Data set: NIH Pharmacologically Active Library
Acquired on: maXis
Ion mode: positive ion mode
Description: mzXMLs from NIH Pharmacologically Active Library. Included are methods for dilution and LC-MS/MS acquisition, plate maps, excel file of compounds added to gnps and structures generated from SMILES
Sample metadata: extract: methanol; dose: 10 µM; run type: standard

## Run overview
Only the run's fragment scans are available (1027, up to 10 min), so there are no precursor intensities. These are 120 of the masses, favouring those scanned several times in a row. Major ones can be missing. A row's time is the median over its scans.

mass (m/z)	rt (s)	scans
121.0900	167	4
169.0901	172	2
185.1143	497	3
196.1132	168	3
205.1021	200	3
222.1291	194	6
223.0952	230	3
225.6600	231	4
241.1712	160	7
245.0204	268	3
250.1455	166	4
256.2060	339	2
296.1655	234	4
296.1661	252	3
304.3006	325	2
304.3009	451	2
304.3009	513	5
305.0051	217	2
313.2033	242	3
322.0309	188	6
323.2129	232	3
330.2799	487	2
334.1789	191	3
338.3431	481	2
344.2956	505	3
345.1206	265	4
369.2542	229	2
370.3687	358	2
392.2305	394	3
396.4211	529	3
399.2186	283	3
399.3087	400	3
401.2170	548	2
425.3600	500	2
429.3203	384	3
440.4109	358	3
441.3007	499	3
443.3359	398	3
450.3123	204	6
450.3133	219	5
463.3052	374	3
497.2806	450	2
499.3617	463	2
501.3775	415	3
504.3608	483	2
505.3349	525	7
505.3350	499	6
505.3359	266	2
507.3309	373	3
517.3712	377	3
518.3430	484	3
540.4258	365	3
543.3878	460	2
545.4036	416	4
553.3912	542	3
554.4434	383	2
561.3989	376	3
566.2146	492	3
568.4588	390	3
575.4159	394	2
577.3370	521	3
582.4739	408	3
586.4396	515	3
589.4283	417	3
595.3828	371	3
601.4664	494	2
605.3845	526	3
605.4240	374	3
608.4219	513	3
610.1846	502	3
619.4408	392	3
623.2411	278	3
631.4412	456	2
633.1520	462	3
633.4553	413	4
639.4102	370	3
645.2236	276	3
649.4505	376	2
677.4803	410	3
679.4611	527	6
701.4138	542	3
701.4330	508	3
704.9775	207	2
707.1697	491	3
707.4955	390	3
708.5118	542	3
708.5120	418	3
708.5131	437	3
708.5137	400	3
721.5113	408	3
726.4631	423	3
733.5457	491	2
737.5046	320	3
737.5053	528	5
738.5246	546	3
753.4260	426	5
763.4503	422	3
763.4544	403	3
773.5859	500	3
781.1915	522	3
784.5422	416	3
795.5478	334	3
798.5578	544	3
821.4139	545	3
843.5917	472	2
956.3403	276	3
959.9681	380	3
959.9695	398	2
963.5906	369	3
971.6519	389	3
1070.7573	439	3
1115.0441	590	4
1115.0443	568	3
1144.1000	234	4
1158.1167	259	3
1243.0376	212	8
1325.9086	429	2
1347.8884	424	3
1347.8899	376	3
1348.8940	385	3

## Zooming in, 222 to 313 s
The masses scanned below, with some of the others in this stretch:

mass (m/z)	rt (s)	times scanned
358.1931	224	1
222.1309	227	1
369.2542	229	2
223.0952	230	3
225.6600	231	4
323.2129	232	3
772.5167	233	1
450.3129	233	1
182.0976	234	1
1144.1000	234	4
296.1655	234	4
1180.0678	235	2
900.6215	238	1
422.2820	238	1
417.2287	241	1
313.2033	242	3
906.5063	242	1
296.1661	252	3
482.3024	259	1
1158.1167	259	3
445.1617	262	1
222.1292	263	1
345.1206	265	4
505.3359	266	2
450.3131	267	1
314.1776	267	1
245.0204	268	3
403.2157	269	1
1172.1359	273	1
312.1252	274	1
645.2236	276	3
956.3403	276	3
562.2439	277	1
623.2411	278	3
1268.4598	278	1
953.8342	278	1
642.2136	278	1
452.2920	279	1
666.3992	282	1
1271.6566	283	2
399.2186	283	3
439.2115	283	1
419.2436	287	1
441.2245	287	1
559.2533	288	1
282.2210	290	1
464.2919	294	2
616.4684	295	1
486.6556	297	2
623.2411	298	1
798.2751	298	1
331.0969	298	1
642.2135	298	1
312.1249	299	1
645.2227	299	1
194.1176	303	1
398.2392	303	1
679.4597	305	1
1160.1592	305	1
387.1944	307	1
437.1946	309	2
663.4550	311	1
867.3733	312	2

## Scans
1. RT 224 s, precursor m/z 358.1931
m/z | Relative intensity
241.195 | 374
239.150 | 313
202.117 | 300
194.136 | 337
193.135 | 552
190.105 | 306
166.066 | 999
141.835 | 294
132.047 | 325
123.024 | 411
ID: Likely formula C20H24FN3O2 ([M+H]+, ion C20H25FN3O2+). Some main peaks are unassigned, so the spectrum may be mixed.

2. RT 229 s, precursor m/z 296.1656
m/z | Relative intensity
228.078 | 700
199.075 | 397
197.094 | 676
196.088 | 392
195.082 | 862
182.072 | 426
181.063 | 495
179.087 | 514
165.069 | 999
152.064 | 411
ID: Tentative composition C19H22NO2+.

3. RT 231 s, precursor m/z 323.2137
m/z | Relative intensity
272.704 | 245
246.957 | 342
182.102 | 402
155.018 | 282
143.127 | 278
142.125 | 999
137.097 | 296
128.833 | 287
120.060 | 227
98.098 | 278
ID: Tentative composition C21H27N2O+. A better scan would help confirm this. Some main peaks are unassigned, so the spectrum may be mixed.

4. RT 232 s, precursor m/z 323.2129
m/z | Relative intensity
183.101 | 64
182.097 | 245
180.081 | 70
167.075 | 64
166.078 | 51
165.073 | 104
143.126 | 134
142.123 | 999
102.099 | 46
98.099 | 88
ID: [M+H]+ of C21H26N2O, probably CN1C2CCC1CC(OC(c1ccccc1)c1ccccc1N)C2.
Structure candidates for C21H26N2O [M+H]+, most likely first: 0.72 CN1C2CCC1CC(OC(c1ccccc1)c1ccccc1N)C2; 0.28 something else
Annotated peaks: 142.123 = C8H16NO+ (piece *OC1CC2CCC(C1)N2C); 180.081 = C13H10N+ (C8H17NO lost); 182.097 = C13H12N+ (piece *C(c1ccccc1)c1ccccc1N)

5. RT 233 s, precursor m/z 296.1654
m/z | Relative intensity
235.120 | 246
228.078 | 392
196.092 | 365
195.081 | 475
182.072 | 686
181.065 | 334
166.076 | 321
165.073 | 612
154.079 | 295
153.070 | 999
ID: Tentative composition C19H22NO2+. Possibly formed in the source. Some main peaks are unassigned, so the spectrum may be mixed.

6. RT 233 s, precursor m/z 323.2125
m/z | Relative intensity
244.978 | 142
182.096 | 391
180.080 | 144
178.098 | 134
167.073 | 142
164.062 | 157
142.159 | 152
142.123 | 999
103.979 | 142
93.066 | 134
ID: Tentatively CN1C2CCC1CC(OC(c1ccccc1)c1ccccc1N)C2 (C21H26N2O, [M+H]+).
Structure candidates for C21H26N2O [M+H]+, most likely first: 0.68 CN1C2CCC1CC(OC(c1ccccc1)c1ccccc1N)C2; 0.32 something else
Annotated peaks: 142.123 = C8H16NO+ (C13H11N lost); 142.159 = C9H20N+ (C12H7NO lost); 180.080 = C13H10N+ (C8H17NO lost); 182.096 = C13H12N+ (C8H15NO lost)

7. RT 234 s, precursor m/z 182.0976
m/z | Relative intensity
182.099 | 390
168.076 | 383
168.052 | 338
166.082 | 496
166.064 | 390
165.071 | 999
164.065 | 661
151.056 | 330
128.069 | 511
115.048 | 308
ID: Tentative composition C13H12N+. Possibly formed in the source. Some main peaks are unassigned, so the spectrum may be mixed.

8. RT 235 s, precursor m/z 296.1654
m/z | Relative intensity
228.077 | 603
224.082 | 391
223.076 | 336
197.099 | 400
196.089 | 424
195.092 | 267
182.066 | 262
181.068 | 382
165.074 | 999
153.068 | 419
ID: Tentative composition C19H22NO2+. A better scan would help confirm this. Some main peaks are unassigned, so the spectrum may be mixed.

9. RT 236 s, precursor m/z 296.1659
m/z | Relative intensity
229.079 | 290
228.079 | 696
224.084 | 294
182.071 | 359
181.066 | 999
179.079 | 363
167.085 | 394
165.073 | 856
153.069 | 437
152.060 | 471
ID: Tentative composition C19H22NO2+. Possibly formed in the source. Some main peaks are unassigned, so the spectrum may be mixed.

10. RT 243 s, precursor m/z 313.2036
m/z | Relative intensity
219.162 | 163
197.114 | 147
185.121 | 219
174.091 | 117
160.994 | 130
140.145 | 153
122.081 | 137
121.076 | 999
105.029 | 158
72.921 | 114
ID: Tentative composition C18H25N4O+. A better scan would help confirm this.
Structure candidates for C18H24N4O [M+H]+, most likely first: 0.25 COc1ccccc1N1CCN(CCNc2ccccn2)CC1; 0.75 something else
Annotated peaks: 121.076 = C7H9N2+ (C11H16N2O lost); 174.091 = C11H12NO+ (C7H13N3 lost)

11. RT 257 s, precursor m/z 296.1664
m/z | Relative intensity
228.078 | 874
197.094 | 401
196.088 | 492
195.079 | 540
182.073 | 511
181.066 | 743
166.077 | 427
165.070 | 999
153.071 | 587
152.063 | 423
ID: Tentative composition C19H22NO2+.
Annotated peaks: 153.071 = C12H9+ (C7H13NO2 lost); 165.070 = C13H9+ (C6H13NO2 lost); 181.066 = C13H9O+ (C6H13NO lost); 195.079 = C14H11O+ (C5H11NO lost); 197.094 = C14H13O+ (C5H9NO lost)

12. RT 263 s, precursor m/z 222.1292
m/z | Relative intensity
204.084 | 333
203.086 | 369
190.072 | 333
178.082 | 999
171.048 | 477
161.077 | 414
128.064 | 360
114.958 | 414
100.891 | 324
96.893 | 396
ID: Tentative composition C16H16N+. Possibly formed in the source. Some main peaks are unassigned, so the spectrum may be mixed.

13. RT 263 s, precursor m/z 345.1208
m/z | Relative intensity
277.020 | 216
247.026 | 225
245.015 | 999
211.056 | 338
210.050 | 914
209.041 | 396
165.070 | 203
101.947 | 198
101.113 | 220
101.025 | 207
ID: The ion is C19H22ClN2S+. Some main peaks are unassigned, so the spectrum may be mixed.

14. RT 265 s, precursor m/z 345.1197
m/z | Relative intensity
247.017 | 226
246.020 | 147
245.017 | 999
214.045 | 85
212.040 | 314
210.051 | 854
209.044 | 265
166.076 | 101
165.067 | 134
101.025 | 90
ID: Tentatively Clorotepine, CN1CCN(C2Cc3ccccc3Sc3ccc(Cl)cc32)CC1 (C19H21ClN2S, [M+H]+). Class: Benzothiazepines.
Structure candidates for C19H21ClN2S [M+H]+, most likely first: 0.58 Clorotepine, CN1CCN(C2Cc3ccccc3Sc3ccc(Cl)cc32)CC1; 0.03 CN1CCN(C2Cc3cc(Cl)ccc3Sc3ccccc32)CC1; 0.03 CN1CCN(C2Cc3ccccc3Sc3cccc(Cl)c32)CC1; 0.36 something else
Annotated peaks: 165.067 = C13H9+ (C6H13ClN2S lost); 245.017 = C14H10ClS+ (C5H12N2 lost)

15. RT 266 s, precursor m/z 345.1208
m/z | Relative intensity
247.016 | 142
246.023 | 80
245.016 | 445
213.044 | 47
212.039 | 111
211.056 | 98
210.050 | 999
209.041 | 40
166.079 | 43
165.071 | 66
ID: Tentatively Clorotepine, CN1CCN(C2Cc3ccccc3Sc3ccc(Cl)cc32)CC1 (C19H21ClN2S, [M+H]+). A better scan would help confirm this.
Structure candidates for C19H21ClN2S [M+H]+, most likely first: 0.54 Clorotepine, CN1CCN(C2Cc3ccccc3Sc3ccc(Cl)cc32)CC1; 0.03 CN1CCN(C2Cc3cc(Cl)ccc3Sc3ccccc32)CC1; 0.03 CN1CCN(C2Cc3ccccc3Sc3cccc(Cl)c32)CC1; 0.40 something else
Annotated peaks: 209.041 = C14H9S+ (C5H13ClN2 lost); 245.016 = C14H10ClS+ (C5H12N2 lost)

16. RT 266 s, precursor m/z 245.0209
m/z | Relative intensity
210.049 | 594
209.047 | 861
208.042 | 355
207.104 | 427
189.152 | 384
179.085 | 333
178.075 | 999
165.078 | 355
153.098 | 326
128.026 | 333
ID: Tentative composition C14H10ClS+. Possibly formed in the source. Some main peaks are unassigned, so the spectrum may be mixed.

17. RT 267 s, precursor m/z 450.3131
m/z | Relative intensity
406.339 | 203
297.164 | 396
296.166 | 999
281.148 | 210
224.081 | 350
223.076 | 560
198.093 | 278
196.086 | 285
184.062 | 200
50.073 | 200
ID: Tentatively Snc 80, C=CCN1CC(C)N(C(c2ccc(C(=O)N(CC)CC)cc2)c2cccc(OC)c2)CC1C (C28H39N3O2, [M+H]+). Some main peaks are unassigned, so the spectrum may be mixed.

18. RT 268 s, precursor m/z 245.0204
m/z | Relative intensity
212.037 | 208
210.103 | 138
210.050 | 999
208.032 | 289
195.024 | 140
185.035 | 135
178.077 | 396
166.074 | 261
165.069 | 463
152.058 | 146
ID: Tentative composition C14H10ClS+. Possibly formed in the source.
Annotated peaks: 165.069 = C13H9+ (CHClS lost); 195.024 = C13H7S+ (CH3Cl lost)

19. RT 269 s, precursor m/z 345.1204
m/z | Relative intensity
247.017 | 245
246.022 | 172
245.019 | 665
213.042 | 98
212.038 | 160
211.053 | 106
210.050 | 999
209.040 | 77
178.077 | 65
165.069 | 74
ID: Tentatively Clorotepine, CN1CCN(C2Cc3ccccc3Sc3ccc(Cl)cc32)CC1 (C19H21ClN2S, [M+H]+). A better scan would help confirm this.
Structure candidates for C19H21ClN2S [M+H]+, most likely first: 0.51 Clorotepine, CN1CCN(C2Cc3ccccc3Sc3ccc(Cl)cc32)CC1; 0.07 CN1CCN(C2Cc3ccccc3Sc3cc(Cl)ccc32)CC1; 0.03 CN1CCN(C2Cc3cc(Cl)ccc3Sc3ccccc32)CC1; 0.39 something else
Annotated peaks: 165.069 = C13H9+ (C6H13ClN2S lost); 209.040 = C14H9S+ (C5H13ClN2 lost); 245.019 = C14H10ClS+ (C5H12N2 lost)

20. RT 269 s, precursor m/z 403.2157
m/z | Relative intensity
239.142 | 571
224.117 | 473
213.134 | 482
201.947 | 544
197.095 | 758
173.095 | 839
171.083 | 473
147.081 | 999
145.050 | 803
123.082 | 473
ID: Tentative composition C23H31O6+. A better scan would help confirm this. Some main peaks are unassigned, so the spectrum may be mixed.

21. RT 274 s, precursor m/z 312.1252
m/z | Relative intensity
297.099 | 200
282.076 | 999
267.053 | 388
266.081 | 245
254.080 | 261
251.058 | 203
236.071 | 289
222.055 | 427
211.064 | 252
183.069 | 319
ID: Likely formula C18H17NO4 ([M+H]+, ion C18H18NO4+). Class: Indoles and derivatives.
Structure candidates for C18H17NO4 [M+H]+, most likely first: 0.10 3-[(2,4,6-trimethoxyphenyl)methylidene]-1H-indol-2-one, COc1cc(OC)c(C=C2C(=O)Nc3ccccc32)c(OC)c1; 0.09 3-[(2,4,5-trimethoxyphenyl)methylidene]-1H-indol-2-one, COc1cc(OC)c(OC)cc1C=C1C(=O)Nc2ccccc21; 0.81 something else
Annotated peaks: 222.055 = C14H8NO2+ (C4H10O2 lost); 236.071 = C15H10NO2+ (C3H8O2 lost); 254.080 = C15H12NO3+ (C3H6O lost); 266.081 = C16H12NO3+ (C2H6O lost); 282.076 = C16H12NO4+ (C2H6 lost)

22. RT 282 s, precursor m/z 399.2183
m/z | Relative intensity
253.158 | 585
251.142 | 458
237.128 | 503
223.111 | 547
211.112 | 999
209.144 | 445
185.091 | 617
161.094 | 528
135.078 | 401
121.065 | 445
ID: Tentative composition C24H31O5+. Some main peaks are unassigned, so the spectrum may be mixed.

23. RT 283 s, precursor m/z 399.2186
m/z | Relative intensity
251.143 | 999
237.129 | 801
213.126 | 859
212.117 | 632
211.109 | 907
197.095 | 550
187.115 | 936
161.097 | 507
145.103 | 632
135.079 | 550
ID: Tentative composition C24H31O5+.
Annotated peaks: 135.079 = C9H11O+; 161.097 = C11H13O+; 197.095 = C14H13O+; 211.109 = C15H15O+ (C9H16O4 lost); 213.126 = C15H17O+ (C9H14O4 lost); 237.129 = C17H17O+ (C7H14O4 lost); 251.143 = C18H19O+ (C6H12O4 lost)

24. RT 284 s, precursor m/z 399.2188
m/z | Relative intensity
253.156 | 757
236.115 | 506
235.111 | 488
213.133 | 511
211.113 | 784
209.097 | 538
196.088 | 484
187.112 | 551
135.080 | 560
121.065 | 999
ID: Tentative composition C24H31O5+.
Annotated peaks: 121.065 = C8H9O+; 135.080 = C9H11O+; 187.112 = C13H15O+; 209.097 = C15H13O+ (C9H18O4 lost); 211.113 = C15H15O+ (C9H16O4 lost); 235.111 = C17H15O+ (C7H16O4 lost); 253.156 = C18H21O+ (C6H10O4 lost)

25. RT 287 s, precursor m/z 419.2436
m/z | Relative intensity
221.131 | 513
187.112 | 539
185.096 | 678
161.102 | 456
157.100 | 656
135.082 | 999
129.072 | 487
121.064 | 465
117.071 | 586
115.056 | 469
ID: Tentative composition C24H35O6+.
Annotated peaks: 117.071 = C9H9+; 121.064 = C8H9O+; 135.082 = C9H11O+; 157.100 = C12H13+; 185.096 = C13H13O+; 187.112 = C13H15O+; 221.131 = C17H17+

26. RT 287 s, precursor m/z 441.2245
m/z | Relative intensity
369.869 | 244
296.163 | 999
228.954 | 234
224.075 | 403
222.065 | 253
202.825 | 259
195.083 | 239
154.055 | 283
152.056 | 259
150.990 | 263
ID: Tentative composition C24H34NaO6+. Another ion of the same compound would help confirm this. Some main peaks are unassigned, so the spectrum may be mixed.

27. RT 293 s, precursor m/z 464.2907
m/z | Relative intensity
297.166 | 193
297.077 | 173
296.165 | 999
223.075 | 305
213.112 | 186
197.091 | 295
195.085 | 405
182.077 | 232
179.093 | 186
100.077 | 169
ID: Tentative composition C28H38N3O3+.
Annotated peaks: 100.077 = C5H10NO+; 197.091 = C9H13N2O3+; 223.075 = C15H11O2+; 296.165 = C19H22NO2+ (C9H16N2O lost)

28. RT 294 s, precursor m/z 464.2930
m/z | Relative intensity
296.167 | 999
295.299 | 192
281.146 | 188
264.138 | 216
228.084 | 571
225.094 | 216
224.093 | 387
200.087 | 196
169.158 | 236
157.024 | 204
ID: Tentative composition C28H38N3O3+. A better scan would help confirm this.

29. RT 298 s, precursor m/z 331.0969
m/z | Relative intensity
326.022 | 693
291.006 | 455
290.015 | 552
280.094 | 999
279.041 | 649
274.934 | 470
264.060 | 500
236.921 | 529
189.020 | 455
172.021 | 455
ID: Tentative composition C16H16ClN4O2+. A better scan would help confirm this. Some main peaks are unassigned, so the spectrum may be mixed.

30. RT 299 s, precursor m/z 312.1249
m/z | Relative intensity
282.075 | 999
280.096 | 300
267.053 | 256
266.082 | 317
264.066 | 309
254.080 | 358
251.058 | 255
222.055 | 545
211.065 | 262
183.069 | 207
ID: Likely formula C18H17NO4 ([M+H]+, ion C18H18NO4+).
Structure candidates for C18H17NO4 [M+H]+, most likely first: 0.10 3-[(2,4,6-trimethoxyphenyl)methylidene]-1H-indol-2-one, COc1cc(OC)c(C=C2C(=O)Nc3ccccc32)c(OC)c1; 0.09 3-[(2,4,5-trimethoxyphenyl)methylidene]-1H-indol-2-one, COc1cc(OC)c(OC)cc1C=C1C(=O)Nc2ccccc21; 0.81 something else
Annotated peaks: 222.055 = C14H8NO2+ (C4H10O2 lost); 254.080 = C15H12NO3+ (C3H6O lost); 264.066 = C16H10NO3+; 266.082 = C16H12NO3+ (C2H6O lost); 280.096 = C17H14NO3+ (CH4O lost); 282.075 = C16H12NO4+ (C2H6 lost)

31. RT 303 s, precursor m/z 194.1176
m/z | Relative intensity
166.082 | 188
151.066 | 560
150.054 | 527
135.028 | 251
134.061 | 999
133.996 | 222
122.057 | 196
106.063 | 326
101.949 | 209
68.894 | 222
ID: Tentatively Ethyl 4-(dimethylamino)benzoate, CCOC(=O)c1ccc(N(C)C)cc1 (C11H15NO2, [M+H]+). Some main peaks are unassigned, so the spectrum may be mixed.

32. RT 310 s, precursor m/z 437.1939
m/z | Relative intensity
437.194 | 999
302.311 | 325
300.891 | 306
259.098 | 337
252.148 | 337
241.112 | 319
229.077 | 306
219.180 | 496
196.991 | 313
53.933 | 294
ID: The ion is C24H30NaO6+. Another ion of the same compound would help confirm this. Some main peaks are unassigned, so the spectrum may be mixed.

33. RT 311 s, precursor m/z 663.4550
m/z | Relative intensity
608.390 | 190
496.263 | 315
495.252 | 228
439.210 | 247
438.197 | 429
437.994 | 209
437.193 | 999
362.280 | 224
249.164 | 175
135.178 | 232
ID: Tentative composition C42H64O4P+. This spectrum alone may not be enough to confirm it. Some main peaks are unassigned, so the spectrum may be mixed.

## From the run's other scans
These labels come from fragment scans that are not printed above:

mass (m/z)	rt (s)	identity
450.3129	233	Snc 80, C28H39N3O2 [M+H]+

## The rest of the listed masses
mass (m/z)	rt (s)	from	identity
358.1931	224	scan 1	probably C20H24FN3O2 [M+H]+ (the spectrum may be mixed)
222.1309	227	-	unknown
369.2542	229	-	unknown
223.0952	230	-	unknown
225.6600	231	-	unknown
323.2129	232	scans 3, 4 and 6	likely CN1C2CCC1CC(OC(c1ccccc1)c1ccccc1N)C2, C21H26N2O [M+H]+
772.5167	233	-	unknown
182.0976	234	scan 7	tentatively C13H12N+ (the spectrum may be mixed)
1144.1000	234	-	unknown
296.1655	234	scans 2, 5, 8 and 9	tentatively C19H22NO2+
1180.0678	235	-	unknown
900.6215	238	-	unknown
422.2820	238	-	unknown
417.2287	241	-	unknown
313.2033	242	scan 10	tentatively C18H25N4O+
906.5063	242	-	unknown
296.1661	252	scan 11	tentatively C19H22NO2+
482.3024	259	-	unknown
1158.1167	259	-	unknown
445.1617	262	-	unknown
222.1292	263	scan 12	tentatively C16H16N+ (the spectrum may be mixed)
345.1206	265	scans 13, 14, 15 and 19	tentatively Clorotepine, C19H21ClN2S [M+H]+
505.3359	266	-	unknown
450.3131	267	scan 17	tentatively Snc 80, C28H39N3O2 [M+H]+ (the spectrum may be mixed)
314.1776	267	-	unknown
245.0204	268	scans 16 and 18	tentatively C14H10ClS+ (the spectrum may be mixed)
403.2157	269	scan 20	tentatively C23H31O6+ (the spectrum may be mixed)
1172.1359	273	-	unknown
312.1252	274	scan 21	probably C18H17NO4 [M+H]+
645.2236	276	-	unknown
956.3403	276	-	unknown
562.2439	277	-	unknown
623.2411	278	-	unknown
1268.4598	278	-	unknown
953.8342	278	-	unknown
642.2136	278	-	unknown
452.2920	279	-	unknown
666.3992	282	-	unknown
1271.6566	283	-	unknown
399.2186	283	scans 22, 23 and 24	tentatively C24H31O5+ (the spectrum may be mixed)
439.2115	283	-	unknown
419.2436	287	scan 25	tentatively C24H35O6+
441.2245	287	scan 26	tentatively C24H34NaO6+ (the spectrum may be mixed)
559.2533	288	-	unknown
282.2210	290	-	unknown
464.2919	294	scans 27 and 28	tentatively C28H38N3O3+
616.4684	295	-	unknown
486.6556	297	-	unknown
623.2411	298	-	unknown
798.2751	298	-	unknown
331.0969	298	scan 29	tentatively C16H16ClN4O2+ (the spectrum may be mixed)
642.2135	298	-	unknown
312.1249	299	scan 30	probably C18H17NO4 [M+H]+
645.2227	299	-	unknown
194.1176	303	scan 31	tentatively Ethyl 4-(dimethylamino)benzoate, C11H15NO2 [M+H]+ (the spectrum may be mixed)
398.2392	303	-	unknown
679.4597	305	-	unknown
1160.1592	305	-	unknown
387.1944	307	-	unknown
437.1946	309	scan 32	probably C24H30NaO6+ (the spectrum may be mixed)
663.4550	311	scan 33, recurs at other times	tentatively C42H64O4P+ (the spectrum may be mixed) (perhaps background, or a peak's tail)
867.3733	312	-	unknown